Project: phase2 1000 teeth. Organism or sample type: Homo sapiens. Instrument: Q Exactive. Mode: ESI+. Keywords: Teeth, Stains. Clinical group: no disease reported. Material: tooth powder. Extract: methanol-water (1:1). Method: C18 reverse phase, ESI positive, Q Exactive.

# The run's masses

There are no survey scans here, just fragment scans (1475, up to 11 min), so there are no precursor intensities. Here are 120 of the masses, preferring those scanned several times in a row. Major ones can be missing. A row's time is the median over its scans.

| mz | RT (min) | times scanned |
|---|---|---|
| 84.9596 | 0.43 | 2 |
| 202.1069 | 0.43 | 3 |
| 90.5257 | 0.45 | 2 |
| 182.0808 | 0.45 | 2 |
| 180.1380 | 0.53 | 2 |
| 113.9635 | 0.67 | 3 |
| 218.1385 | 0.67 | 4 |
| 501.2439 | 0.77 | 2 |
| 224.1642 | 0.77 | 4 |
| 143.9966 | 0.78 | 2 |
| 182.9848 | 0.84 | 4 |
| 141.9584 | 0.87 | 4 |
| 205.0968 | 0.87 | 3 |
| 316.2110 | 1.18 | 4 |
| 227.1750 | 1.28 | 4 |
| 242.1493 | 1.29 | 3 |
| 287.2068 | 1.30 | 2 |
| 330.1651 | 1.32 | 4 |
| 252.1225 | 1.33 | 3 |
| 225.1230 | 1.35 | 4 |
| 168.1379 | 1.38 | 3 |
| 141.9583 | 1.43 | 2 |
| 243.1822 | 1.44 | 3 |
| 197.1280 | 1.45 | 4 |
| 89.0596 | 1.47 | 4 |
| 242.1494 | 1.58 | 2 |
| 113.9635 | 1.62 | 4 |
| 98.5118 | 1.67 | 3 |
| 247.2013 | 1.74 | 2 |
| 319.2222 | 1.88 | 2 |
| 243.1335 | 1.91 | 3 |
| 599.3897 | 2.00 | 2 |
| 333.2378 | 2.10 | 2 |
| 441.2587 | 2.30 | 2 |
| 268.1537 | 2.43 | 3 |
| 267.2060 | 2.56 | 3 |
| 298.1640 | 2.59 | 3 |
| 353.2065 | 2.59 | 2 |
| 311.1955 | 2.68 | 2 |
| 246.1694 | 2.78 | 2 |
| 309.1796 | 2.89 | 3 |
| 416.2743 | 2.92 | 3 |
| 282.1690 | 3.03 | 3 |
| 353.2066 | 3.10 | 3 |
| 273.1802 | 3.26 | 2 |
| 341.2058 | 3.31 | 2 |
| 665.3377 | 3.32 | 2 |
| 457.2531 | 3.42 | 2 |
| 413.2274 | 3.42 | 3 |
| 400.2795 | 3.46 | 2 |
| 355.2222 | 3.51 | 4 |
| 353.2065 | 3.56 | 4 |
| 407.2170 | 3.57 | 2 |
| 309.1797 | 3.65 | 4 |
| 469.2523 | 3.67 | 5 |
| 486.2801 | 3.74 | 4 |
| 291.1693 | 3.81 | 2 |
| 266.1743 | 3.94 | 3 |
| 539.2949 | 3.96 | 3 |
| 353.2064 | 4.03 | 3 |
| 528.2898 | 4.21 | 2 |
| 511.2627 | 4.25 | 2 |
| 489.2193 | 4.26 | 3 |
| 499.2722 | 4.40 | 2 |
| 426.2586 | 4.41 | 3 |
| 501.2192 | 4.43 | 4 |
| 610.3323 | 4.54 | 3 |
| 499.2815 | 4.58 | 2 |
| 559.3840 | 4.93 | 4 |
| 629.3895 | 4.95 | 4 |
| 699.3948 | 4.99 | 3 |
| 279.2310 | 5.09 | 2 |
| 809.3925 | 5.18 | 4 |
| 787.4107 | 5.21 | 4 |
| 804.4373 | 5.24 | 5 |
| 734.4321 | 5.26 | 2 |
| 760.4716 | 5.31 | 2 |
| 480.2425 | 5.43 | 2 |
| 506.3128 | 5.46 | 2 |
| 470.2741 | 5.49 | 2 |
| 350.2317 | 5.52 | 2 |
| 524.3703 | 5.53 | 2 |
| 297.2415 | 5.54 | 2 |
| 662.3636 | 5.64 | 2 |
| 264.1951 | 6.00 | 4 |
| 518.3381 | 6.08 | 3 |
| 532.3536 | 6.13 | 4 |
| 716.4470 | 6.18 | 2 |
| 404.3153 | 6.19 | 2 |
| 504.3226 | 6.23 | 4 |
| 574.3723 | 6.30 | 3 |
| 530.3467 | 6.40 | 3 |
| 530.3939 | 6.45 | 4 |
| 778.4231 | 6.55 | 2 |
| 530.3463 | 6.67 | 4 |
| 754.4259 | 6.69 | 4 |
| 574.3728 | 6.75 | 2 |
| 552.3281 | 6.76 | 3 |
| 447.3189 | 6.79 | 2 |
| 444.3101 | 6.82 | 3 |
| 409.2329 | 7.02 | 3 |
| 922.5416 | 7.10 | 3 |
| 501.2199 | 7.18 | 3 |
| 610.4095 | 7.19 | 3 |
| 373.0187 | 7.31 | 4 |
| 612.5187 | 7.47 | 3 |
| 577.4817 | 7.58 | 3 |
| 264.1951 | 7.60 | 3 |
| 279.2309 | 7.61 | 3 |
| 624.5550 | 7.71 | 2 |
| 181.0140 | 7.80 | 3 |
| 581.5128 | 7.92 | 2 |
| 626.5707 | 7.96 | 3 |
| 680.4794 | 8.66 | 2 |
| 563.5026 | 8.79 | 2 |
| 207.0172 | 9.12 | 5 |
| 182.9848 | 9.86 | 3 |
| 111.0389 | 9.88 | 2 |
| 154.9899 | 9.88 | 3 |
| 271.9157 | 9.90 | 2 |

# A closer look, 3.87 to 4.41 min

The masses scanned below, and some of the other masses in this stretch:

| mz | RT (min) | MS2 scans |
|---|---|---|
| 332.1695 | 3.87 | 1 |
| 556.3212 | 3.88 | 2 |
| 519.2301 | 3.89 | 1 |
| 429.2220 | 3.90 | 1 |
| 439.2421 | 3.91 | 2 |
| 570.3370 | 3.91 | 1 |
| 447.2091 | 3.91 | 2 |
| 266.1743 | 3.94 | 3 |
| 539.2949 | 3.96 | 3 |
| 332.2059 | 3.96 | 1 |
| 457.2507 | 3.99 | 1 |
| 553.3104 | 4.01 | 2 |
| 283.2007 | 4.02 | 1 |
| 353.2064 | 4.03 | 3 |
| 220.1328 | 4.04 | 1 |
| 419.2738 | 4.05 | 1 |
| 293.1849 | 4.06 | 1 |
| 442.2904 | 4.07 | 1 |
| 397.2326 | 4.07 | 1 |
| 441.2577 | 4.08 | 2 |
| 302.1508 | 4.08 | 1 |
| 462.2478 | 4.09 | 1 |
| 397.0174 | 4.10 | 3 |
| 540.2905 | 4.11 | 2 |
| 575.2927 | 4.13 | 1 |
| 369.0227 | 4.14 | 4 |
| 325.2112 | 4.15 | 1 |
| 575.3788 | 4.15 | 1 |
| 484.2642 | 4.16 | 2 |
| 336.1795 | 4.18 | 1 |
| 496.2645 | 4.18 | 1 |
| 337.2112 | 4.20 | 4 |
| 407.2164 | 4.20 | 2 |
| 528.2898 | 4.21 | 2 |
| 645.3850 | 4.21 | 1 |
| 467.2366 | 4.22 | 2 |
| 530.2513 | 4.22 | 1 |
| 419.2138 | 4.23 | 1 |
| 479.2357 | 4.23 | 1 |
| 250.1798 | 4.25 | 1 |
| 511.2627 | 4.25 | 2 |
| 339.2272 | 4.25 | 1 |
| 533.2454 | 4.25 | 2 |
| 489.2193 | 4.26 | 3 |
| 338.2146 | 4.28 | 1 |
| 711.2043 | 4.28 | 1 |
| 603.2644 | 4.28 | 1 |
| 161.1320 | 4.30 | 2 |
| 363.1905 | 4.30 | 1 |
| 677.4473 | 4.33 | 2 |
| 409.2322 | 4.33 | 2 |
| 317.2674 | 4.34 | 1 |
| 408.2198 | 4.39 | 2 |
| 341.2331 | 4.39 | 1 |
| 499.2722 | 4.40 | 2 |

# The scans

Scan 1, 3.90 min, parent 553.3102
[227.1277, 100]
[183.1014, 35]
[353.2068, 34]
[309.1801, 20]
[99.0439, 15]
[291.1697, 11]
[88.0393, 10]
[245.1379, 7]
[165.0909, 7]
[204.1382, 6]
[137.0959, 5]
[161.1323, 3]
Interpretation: Candidate ion formulas, none certain: C28H45N2O9+, score 0.56. Under C28H45N2O9+: assigned product ions: 353.2068 C18H29N2O5+, 309.1801 C16H25N2O4+, 291.1697 C16H23N2O3+, 245.1379 C12H21O5+, 227.1277 C12H19O4+, 204.1382 C13H18NO+, 183.1014 C10H15O3+, 165.0909 C10H13O2+, 137.0959 C9H13O+, 99.0439 C5H7O2+, 88.0393 C3H6NO2+.

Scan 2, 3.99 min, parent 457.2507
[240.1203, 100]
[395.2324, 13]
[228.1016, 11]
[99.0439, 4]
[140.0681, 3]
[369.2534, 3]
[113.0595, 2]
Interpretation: Ion formula C20H38N2NaO8+; adduct and structure open. (p = 0.93). Likely class: Carboxylic acids and derivatives.
Annotated peaks:
  m/z 228.1016 C14H14NO2+
  m/z 240.1203 C10H19NNaO4+

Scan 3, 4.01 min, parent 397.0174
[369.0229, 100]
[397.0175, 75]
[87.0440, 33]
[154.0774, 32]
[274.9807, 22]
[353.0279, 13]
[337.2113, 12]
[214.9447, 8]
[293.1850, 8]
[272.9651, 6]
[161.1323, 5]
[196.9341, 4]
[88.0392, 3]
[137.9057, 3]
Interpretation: Candidate ion formulas, none certain: C19H14BrN2O3+, score 0.18. Losses from the precursor: CO to 369.0229, CO2 to 353.0279. Fragments with one fitting formula: 87.0440 C4H7O2+.

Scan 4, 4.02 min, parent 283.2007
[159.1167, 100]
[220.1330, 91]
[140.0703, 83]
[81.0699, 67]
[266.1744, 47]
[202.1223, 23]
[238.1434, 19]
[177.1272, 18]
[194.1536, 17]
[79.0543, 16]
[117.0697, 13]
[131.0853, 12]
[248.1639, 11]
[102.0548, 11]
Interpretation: Ion formula probably C15H27N2O3+. (p = 0.74).
Annotated peaks:
  m/z 79.0543 C6H7+
  m/z 81.0699 C6H9+
  m/z 102.0548 C4H8NO2+
  m/z 117.0697 C9H9+
  m/z 131.0853 C10H11+
  m/z 140.0703 C7H10NO2+
  m/z 159.1167 C12H15+
  m/z 177.1272 C12H17O+
  m/z 194.1536 C12H20NO+ loss of C3H7NO2
  m/z 202.1223 C13H16NO+
  m/z 220.1330 C13H18NO2+
  m/z 238.1434 C13H20NO3+ loss of C2H7N
  m/z 248.1639 C15H22NO2+ loss of H2O + NH3
  m/z 266.1744 C15H24NO3+ loss of NH3

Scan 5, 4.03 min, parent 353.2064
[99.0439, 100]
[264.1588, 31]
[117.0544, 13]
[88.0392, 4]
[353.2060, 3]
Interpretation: Ion formula probably C18H29N2O5+. (p = 0.68).
Annotated peaks:
  m/z 99.0439 C5H7O2+
  m/z 117.0544 C5H9O3+
  m/z 264.1588 C15H22NO3+ loss of C3H7NO2
  m/z 353.2060 C18H29N2O5+ precursor

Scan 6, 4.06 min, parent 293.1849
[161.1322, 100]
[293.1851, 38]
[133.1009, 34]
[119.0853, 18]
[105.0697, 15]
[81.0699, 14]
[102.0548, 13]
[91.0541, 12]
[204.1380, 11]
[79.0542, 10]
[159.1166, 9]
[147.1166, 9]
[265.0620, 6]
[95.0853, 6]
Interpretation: Ion formula probably C16H25N2O3+. (p = 0.56).
Annotated peaks:
  m/z 79.0542 C6H7+
  m/z 81.0699 C6H9+
  m/z 91.0541 C7H7+
  m/z 95.0853 C7H11+
  m/z 102.0548 C4H8NO2+
  m/z 105.0697 C8H9+
  m/z 119.0853 C9H11+
  m/z 133.1009 C10H13+
  m/z 147.1166 C11H15+
  m/z 159.1166 C12H15+
  m/z 161.1322 C12H17+
  m/z 204.1380 C13H18NO+ loss of C3H7NO2
  m/z 293.1851 C16H25N2O3+ precursor

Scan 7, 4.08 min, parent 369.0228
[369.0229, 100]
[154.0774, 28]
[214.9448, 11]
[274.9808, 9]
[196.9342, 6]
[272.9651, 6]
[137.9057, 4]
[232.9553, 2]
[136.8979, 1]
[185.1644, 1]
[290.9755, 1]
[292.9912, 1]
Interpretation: Reads as inorganic or metal-containing ion. (p = 0.80)

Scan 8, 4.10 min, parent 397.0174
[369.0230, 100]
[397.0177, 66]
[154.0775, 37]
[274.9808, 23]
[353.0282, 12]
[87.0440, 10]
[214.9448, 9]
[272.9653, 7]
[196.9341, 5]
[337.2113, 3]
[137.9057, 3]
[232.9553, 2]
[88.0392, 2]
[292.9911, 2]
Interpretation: Candidate ion formulas, none certain: C19H14BrN2O3+, score 0.18. Losses from the precursor: CO to 369.0230, CO2 to 353.0282. Fragments with one fitting formula: 87.0440 C4H7O2+.

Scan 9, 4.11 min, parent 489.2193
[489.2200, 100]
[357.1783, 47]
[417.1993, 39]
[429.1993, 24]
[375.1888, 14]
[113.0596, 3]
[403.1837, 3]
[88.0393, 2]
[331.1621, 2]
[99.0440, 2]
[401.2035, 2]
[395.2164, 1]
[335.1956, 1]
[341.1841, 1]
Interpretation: Ion C23H34N2NaO8+, likely [M+Na]+ of C23H34N2O8; structure open. (p = 0.86). Likely class: Carboxylic acids and derivatives.
Annotated peaks:
  m/z 88.0393 C3H6NO2+
  m/z 99.0440 C5H7O2+
  m/z 113.0596 C6H9O2+
  m/z 331.1621 C16H24N2NaO4+
  m/z 357.1783 C18H26N2NaO4+
  m/z 375.1888 C18H28N2NaO5+
  m/z 429.1993 C21H30N2NaO6+ loss of C2H4O2
  m/z 489.2200 C23H34N2NaO8+ precursor

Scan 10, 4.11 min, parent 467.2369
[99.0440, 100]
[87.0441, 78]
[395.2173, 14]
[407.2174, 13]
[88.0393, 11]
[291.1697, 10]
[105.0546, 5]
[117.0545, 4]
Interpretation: Comes out with scan 9, and the two masses fit one molecule, C23H34N2O8, as [M+Na]+ there and [M+H]+ here. The ion is then C23H35N2O8+.
Annotated peaks:
  m/z 87.0441 C4H7O2+
  m/z 88.0393 C3H6NO2+
  m/z 99.0440 C5H7O2+
  m/z 105.0546 C4H9O3+
  m/z 117.0545 C5H9O3+
  m/z 291.1697 C16H23N2O3+
  m/z 395.2173 C20H31N2O6+ loss of C3H4O2
  m/z 407.2174 C21H31N2O6+ loss of C2H4O2

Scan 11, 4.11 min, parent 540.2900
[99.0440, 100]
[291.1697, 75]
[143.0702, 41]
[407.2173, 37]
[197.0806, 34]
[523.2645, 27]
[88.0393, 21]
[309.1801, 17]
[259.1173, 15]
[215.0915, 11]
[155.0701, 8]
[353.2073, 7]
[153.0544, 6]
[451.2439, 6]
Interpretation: Ion C26H42N3O9+, likely [M+NH4]+ of C26H38N2O9; structure open. (p = 0.99).
Annotated peaks:
  m/z 88.0393 C3H6NO2+
  m/z 99.0440 C5H7O2+
  m/z 143.0702 C7H11O3+
  m/z 153.0544 C8H9O3+
  m/z 155.0701 C8H11O3+
  m/z 197.0806 C10H13O4+
  m/z 215.0915 C10H15O5+
  m/z 259.1173 C12H19O6+
  m/z 291.1697 C16H23N2O3+
  m/z 309.1801 C16H25N2O4+
  m/z 353.2073 C18H29N2O5+
  m/z 407.2173 C21H31N2O6+
  m/z 451.2439 C23H35N2O7+ loss of C3H7NO2
  m/z 523.2645 C26H39N2O9+ loss of NH3

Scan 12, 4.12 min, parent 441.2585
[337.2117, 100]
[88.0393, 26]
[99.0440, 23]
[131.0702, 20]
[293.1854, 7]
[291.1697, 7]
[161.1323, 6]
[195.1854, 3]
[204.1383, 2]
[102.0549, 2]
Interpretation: Ion formula probably C22H37N2O7+. (p = 0.64).
Annotated peaks:
  m/z 88.0393 C3H6NO2+
  m/z 99.0440 C5H7O2+
  m/z 131.0702 C6H11O3+
  m/z 161.1323 C12H17+
  m/z 291.1697 C16H23N2O3+
  m/z 293.1854 C16H25N2O3+
  m/z 337.2117 C18H29N2O4+

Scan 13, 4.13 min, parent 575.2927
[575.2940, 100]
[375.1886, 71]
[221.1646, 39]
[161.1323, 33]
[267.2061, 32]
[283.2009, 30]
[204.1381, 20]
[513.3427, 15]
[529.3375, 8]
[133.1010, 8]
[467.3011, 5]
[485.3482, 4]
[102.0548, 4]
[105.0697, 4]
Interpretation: Fragments with one fitting formula: 161.1323 C12H17+, 133.1010 C10H13+, 105.0697 C8H9+, 102.0548 C4H8NO2+.

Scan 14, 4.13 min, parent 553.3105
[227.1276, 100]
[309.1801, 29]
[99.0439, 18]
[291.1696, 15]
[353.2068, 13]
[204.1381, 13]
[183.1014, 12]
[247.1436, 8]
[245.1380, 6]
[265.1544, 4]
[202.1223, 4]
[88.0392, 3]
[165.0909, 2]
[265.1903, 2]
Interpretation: Candidate ion formulas, none certain: C28H45N2O9+, score 0.67. If right, neutral C28H44N2O9, [M+H]+. Under C28H45N2O9+: fragments: 353.2068 C18H29N2O5+, 309.1801 C16H25N2O4+, 291.1696 C16H23N2O3+, 265.1544 C14H21N2O3+, 247.1436 C14H19N2O2+, 245.1380 C12H21O5+, 227.1276 C12H19O4+, 204.1381 C13H18NO+, 183.1014 C10H15O3+, 99.0439 C5H7O2+.

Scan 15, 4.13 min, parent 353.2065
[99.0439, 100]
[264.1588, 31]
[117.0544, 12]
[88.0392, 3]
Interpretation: Ion formula probably C18H29N2O5+. (p = 0.68).
Annotated peaks:
  m/z 99.0439 C5H7O2+
  m/z 117.0544 C5H9O3+
  m/z 264.1588 C15H22NO3+ loss of C3H7NO2

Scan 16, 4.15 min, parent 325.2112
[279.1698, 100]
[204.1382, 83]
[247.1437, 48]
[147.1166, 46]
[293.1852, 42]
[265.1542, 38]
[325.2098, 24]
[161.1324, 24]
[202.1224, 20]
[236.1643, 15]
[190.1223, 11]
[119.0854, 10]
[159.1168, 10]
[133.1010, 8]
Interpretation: Ion formula probably C17H29N2O4+. (p = 0.82).
Annotated peaks:
  m/z 119.0854 C9H11+
  m/z 133.1010 C10H13+
  m/z 147.1166 C11H15+
  m/z 159.1168 C12H15+
  m/z 161.1324 C12H17+
  m/z 190.1223 C12H16NO+
  m/z 204.1382 C13H18NO+
  m/z 236.1643 C14H22NO2+ loss of C3H7NO2
  m/z 247.1437 C14H19N2O2+
  m/z 265.1542 C14H21N2O3+ loss of C3H8O
  m/z 279.1698 C15H23N2O3+ loss of C2H6O
  m/z 293.1852 C16H25N2O3+ loss of CH4O
  m/z 325.2098 C17H29N2O4+ precursor

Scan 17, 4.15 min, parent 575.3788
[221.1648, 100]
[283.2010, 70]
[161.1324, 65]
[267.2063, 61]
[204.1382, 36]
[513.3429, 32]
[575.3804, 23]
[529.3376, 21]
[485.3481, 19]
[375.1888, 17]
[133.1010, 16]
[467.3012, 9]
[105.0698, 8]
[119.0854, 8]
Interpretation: Ion formula probably C31H51N4O6+. (p = 0.63).
Annotated peaks:
  m/z 105.0698 C8H9+
  m/z 119.0854 C9H11+
  m/z 133.1010 C10H13+
  m/z 161.1324 C12H17+
  m/z 204.1382 C13H18NO+
  m/z 221.1648 C13H21N2O+
  m/z 267.2063 C15H27N2O2+
  m/z 283.2010 C15H27N2O3+
  m/z 485.3481 C28H45N4O3+ loss of C3H6O3
  m/z 513.3429 C29H45N4O4+ loss of C2H6O2
  m/z 529.3376 C29H45N4O5+ loss of C2H6O
  m/z 575.3804 C31H51N4O6+ precursor

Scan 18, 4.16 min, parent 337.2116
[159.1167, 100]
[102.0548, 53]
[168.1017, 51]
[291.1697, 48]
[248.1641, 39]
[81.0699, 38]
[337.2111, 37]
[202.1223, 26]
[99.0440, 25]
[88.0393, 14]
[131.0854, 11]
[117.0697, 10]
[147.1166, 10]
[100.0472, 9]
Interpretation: Ion C18H29N2O4+, likely [M+H]+ of C18H28N2O4; structure open. (p = 0.84).
Annotated peaks:
  m/z 81.0699 C6H9+
  m/z 88.0393 C3H6NO2+
  m/z 99.0440 C5H7O2+
  m/z 102.0548 C4H8NO2+
  m/z 117.0697 C9H9+
  m/z 131.0854 C10H11+
  m/z 147.1166 C11H15+
  m/z 159.1167 C12H15+
  m/z 168.1017 C9H14NO2+
  m/z 202.1223 C13H16NO+
  m/z 248.1641 C15H22NO2+ loss of C3H7NO2
  m/z 291.1697 C16H23N2O3+ loss of C2H6O
  m/z 337.2111 C18H29N2O4+ precursor

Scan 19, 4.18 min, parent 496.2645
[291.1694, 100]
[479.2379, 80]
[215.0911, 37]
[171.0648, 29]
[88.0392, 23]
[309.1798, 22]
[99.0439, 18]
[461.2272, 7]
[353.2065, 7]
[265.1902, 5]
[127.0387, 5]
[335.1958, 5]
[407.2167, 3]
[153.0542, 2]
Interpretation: Ion C24H38N3O8+, likely [M+NH4]+ of C24H34N2O8; structure open. (p = 0.98). Likely class: Carboxylic acids and derivatives.
Annotated peaks:
  m/z 88.0392 C3H6NO2+
  m/z 99.0439 C5H7O2+
  m/z 127.0387 C6H7O3+
  m/z 171.0648 C8H11O4+
  m/z 215.0911 C10H15O5+
  m/z 265.1902 C15H25N2O2+
  m/z 291.1694 C16H23N2O3+
  m/z 309.1798 C16H25N2O4+
  m/z 335.1958 C18H27N2O4+
  m/z 353.2065 C18H29N2O5+
  m/z 461.2272 C24H33N2O7+ loss of H2O + NH3
  m/z 479.2379 C24H35N2O8+ loss of NH3

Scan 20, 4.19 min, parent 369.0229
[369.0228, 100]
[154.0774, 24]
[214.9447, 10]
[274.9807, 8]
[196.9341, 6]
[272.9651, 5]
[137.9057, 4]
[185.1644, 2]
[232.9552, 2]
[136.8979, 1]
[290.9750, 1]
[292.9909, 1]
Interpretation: Reads as inorganic or metal-containing ion. (p = 0.80)

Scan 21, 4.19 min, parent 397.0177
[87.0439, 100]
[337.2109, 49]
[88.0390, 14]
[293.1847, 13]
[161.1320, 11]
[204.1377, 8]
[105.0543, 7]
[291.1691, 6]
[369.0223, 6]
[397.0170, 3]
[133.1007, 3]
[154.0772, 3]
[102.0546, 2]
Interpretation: Fragments with one fitting formula: 161.1320 C12H17+, 105.0543 C4H9O3+, 88.0390 C3H6NO2+, 87.0439 C4H7O2+.

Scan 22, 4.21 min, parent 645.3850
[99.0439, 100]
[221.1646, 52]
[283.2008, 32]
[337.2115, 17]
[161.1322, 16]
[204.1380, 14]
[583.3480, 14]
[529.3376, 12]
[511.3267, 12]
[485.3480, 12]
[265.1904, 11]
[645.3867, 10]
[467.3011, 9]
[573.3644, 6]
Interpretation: Ion formula probably C34H53N4O8+. (p = 0.69).
Annotated peaks:
  m/z 99.0439 C5H7O2+
  m/z 161.1322 C12H17+
  m/z 204.1380 C13H18NO+
  m/z 221.1646 C13H21N2O+
  m/z 265.1904 C15H25N2O2+
  m/z 283.2008 C15H27N2O3+
  m/z 337.2115 C18H29N2O4+
  m/z 529.3376 C29H45N4O5+
  m/z 573.3644 C31H49N4O6+ loss of C3H4O2
  m/z 583.3480 C32H47N4O6+ loss of C2H6O2
  m/z 645.3867 C34H53N4O8+ precursor

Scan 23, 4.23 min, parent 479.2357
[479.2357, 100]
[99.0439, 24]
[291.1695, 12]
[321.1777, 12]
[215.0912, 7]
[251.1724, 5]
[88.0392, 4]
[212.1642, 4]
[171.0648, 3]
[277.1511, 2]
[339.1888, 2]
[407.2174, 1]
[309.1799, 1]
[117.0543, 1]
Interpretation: Candidate ion formulas, none certain: C24H35N2O8+, score 0.17. Fragments with one fitting formula: 117.0543 C5H9O3+, 99.0439 C5H7O2+, 88.0392 C3H6NO2+.

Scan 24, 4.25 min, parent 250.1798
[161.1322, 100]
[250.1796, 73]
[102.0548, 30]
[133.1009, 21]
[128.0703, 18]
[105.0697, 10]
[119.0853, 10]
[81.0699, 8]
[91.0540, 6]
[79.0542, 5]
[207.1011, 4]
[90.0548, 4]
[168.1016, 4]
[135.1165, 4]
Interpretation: Ion formula C15H24NO2+; adduct and structure open. (p = 1.00).
Annotated peaks:
  m/z 79.0542 C6H7+
  m/z 81.0699 C6H9+
  m/z 91.0540 C7H7+
  m/z 102.0548 C4H8NO2+
  m/z 105.0697 C8H9+
  m/z 119.0853 C9H11+
  m/z 128.0703 C6H10NO2+
  m/z 133.1009 C10H13+
  m/z 161.1322 C12H17+ loss of C3H7NO2
  m/z 250.1796 C15H24NO2+ precursor

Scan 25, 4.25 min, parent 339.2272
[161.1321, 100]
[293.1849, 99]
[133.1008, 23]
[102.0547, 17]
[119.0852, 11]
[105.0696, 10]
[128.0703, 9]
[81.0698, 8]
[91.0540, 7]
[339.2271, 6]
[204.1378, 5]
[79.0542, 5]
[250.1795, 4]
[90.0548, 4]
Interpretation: Ion C18H31N2O4+, likely [M+H]+ of C18H30N2O4; structure open. (p = 0.71).
Annotated peaks:
  m/z 79.0542 C6H7+
  m/z 81.0698 C6H9+
  m/z 90.0548 C3H8NO2+
  m/z 91.0540 C7H7+
  m/z 102.0547 C4H8NO2+
  m/z 105.0696 C8H9+
  m/z 119.0852 C9H11+
  m/z 128.0703 C6H10NO2+
  m/z 133.1008 C10H13+
  m/z 161.1321 C12H17+
  m/z 204.1378 C13H18NO+
  m/z 250.1795 C15H24NO2+ loss of C3H7NO2
  m/z 293.1849 C16H25N2O3+ loss of C2H6O
  m/z 339.2271 C18H31N2O4+ precursor

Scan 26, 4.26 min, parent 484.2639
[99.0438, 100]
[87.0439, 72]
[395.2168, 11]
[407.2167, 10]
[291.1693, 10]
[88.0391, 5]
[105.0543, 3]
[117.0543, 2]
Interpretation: Ion C23H38N3O8+, likely [M+NH4]+ of C23H34N2O8; structure open. (p = 0.71).
Annotated peaks:
  m/z 87.0439 C4H7O2+
  m/z 88.0391 C3H6NO2+
  m/z 99.0438 C5H7O2+
  m/z 291.1693 C16H23N2O3+
  m/z 395.2168 C20H31N2O6+ loss of C3H7NO2
  m/z 407.2167 C21H31N2O6+ loss of C2H7NO2

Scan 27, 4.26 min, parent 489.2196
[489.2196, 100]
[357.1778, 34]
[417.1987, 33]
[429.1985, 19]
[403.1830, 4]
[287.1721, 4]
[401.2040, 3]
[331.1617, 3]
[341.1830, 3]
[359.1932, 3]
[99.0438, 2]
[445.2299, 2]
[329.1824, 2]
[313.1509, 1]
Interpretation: Ion C23H34N2NaO8+, likely [M+Na]+ of C23H34N2O8; structure open. (p = 0.87). Likely class: Carboxylic acids and derivatives.
Annotated peaks:
  m/z 99.0438 C5H7O2+
  m/z 287.1721 C15H24N2NaO2+
  m/z 329.1824 C17H26N2NaO3+
  m/z 331.1617 C16H24N2NaO4+
  m/z 341.1830 C18H26N2NaO3+
  m/z 357.1778 C18H26N2NaO4+
  m/z 359.1932 C18H28N2NaO4+
  m/z 401.2040 C20H30N2NaO5+ loss of C3H4O3
  m/z 403.1830 C19H28N2NaO6+ loss of C4H6O2
  m/z 417.1987 C20H30N2NaO6+ loss of C3H4O2
  m/z 429.1985 C21H30N2NaO6+ loss of C2H4O2
  m/z 445.2299 C22H34N2NaO6+ loss of CO2
  m/z 489.2196 C23H34N2NaO8+ precursor

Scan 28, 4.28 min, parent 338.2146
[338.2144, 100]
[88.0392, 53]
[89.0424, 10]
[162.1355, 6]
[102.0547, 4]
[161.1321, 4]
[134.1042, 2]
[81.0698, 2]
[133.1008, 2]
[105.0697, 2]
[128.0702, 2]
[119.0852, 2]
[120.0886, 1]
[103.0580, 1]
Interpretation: Ion formula C18H29N2O4+; adduct and structure open. The selected precursor is its M+1 isotope peak. (p = 0.95)

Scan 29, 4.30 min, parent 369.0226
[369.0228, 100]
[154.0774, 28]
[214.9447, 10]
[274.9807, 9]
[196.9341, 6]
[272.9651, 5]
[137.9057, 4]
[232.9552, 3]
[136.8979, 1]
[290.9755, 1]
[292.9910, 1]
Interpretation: Reads as inorganic or metal-containing ion. (p = 0.80)

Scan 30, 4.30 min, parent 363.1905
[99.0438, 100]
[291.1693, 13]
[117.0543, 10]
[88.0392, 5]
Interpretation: Ion C19H27N2O5+, likely [M+H]+ of C19H26N2O5; structure open. (p = 0.85).
Annotated peaks:
  m/z 88.0392 C3H6NO2+
  m/z 99.0438 C5H7O2+
  m/z 117.0543 C5H9O3+
  m/z 291.1693 C16H23N2O3+ loss of C3H4O2

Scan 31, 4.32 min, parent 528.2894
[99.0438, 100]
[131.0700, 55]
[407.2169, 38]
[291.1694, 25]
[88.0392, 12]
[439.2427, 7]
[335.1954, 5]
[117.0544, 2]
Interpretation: Candidate ion formulas, none certain: C25H42N3O9+, score 0.14. Fragments with one fitting formula: 131.0700 C6H11O3+, 99.0438 C5H7O2+, 88.0392 C3H6NO2+.

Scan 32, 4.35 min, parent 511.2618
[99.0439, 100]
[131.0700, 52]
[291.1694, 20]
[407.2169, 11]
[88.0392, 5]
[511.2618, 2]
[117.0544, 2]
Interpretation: Candidate ion formulas, none certain: C25H39N2O9+, score 0.11. Fragments with one fitting formula: 131.0700 C6H11O3+, 99.0439 C5H7O2+, 88.0392 C3H6NO2+.

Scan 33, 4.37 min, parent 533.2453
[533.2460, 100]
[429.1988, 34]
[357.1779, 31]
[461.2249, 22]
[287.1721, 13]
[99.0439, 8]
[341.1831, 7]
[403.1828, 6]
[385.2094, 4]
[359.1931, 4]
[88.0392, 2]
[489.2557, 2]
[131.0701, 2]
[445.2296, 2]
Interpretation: Ion formula probably C25H38N2NaO9+. (p = 0.51).
Annotated peaks:
  m/z 88.0392 C3H6NO2+
  m/z 99.0439 C5H7O2+
  m/z 131.0701 C6H11O3+
  m/z 287.1721 C15H24N2NaO2+
  m/z 341.1831 C18H26N2NaO3+
  m/z 357.1779 C18H26N2NaO4+
  m/z 359.1931 C18H28N2NaO4+
  m/z 385.2094 C20H30N2NaO4+
  m/z 403.1828 C19H28N2NaO6+
  m/z 429.1988 C21H30N2NaO6+
  m/z 445.2296 C22H34N2NaO6+ loss of C3H4O3
  m/z 461.2249 C22H34N2NaO7+ loss of C3H4O2
  m/z 489.2557 C24H38N2NaO7+ loss of CO2
  m/z 533.2460 C25H38N2NaO9+ precursor

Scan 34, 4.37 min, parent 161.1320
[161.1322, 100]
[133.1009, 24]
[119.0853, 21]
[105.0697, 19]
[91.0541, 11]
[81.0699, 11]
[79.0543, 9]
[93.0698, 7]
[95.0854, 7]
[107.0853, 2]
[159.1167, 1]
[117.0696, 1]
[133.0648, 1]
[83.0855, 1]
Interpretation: Ion formula C12H17+; adduct and structure open. (p = 0.99).
Annotated peaks:
  m/z 79.0543 C6H7+ loss of C6H10
  m/z 81.0699 C6H9+ loss of C6H8
  m/z 91.0541 C7H7+ loss of C5H10
  m/z 93.0698 C7H9+ loss of C5H8
  m/z 95.0854 C7H11+ loss of C5H6
  m/z 105.0697 C8H9+ loss of C4H8
  m/z 107.0853 C8H11+ loss of C4H6
  m/z 119.0853 C9H11+ loss of C3H6
  m/z 133.1009 C10H13+ loss of C2H4
  m/z 161.1322 C12H17+ precursor

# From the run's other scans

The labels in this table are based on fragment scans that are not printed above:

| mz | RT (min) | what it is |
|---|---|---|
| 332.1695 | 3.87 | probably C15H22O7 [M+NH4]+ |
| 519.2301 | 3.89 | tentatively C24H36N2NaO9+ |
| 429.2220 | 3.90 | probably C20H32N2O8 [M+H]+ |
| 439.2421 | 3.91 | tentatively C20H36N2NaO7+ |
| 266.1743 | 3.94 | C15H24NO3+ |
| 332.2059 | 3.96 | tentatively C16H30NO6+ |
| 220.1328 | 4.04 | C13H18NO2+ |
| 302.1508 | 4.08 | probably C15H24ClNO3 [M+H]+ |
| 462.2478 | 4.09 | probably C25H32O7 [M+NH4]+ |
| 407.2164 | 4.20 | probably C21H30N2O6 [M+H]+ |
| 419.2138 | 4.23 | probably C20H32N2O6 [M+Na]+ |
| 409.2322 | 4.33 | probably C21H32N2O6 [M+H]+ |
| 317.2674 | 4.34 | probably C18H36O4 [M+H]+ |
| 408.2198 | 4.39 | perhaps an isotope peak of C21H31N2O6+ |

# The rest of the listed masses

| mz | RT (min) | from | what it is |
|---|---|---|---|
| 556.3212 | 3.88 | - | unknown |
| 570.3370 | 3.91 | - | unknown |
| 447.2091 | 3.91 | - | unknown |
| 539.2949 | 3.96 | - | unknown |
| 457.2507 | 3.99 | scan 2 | C20H38N2NaO8+ |
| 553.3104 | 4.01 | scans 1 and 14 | unknown |
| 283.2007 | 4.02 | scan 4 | tentatively C15H27N2O3+ |
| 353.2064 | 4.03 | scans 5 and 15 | tentatively C18H29N2O5+ |
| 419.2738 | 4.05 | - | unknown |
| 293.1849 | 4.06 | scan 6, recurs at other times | tentatively C16H25N2O3+ (perhaps background, or a peak's tail) |
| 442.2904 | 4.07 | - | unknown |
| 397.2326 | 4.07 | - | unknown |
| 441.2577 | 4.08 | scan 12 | tentatively C22H37N2O7+ |
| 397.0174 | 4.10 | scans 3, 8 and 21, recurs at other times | unknown (perhaps background, or a peak's tail) |
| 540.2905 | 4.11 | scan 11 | probably C26H38N2O9 [M+NH4]+ |
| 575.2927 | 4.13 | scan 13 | unknown |
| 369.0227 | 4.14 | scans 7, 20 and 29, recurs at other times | probably an inorganic or metal-containing ion (perhaps background, or a peak's tail) |
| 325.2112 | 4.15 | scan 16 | tentatively C17H29N2O4+ |
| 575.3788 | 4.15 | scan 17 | tentatively C31H51N4O6+ |
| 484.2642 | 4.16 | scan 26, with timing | probably [M+NH4]+ of the molecule that gives 467.2366 (C23H34N2O8) |
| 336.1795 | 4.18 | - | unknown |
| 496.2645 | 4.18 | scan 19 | probably C24H34N2O8 [M+NH4]+ |
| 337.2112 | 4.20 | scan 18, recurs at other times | probably C18H28N2O4 [M+H]+ (perhaps background, or a peak's tail) |
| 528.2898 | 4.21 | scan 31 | unknown |
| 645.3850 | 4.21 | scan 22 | tentatively C34H53N4O8+ |
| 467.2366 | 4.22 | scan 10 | probably C23H34N2O8 [M+H]+ |
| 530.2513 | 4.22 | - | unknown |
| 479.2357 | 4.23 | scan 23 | unknown |
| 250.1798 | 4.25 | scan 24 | C15H24NO2+ |
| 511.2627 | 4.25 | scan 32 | unknown |
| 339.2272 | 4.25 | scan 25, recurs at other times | probably C18H30N2O4 [M+H]+ (perhaps background, or a peak's tail) |
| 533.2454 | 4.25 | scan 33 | tentatively C25H38N2NaO9+ |
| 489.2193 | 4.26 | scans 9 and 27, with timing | probably [M+Na]+ of the molecule that gives 467.2366 (C23H34N2O8) |
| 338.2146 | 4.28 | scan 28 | perhaps an isotope peak of C18H29N2O4+ |
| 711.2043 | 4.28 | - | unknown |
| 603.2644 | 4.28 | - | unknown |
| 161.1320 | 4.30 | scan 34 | C12H17+ |
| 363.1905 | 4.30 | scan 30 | probably C19H26N2O5 [M+H]+ |
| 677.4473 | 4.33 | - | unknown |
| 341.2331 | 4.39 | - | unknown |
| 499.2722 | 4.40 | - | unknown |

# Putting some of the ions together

- At 4.22 min, 3 masses probably come from one molecule, C23H34N2O8: 467.2366 [M+H]+, 489.2193 [M+Na]+ and 484.2642 [M+NH4]+.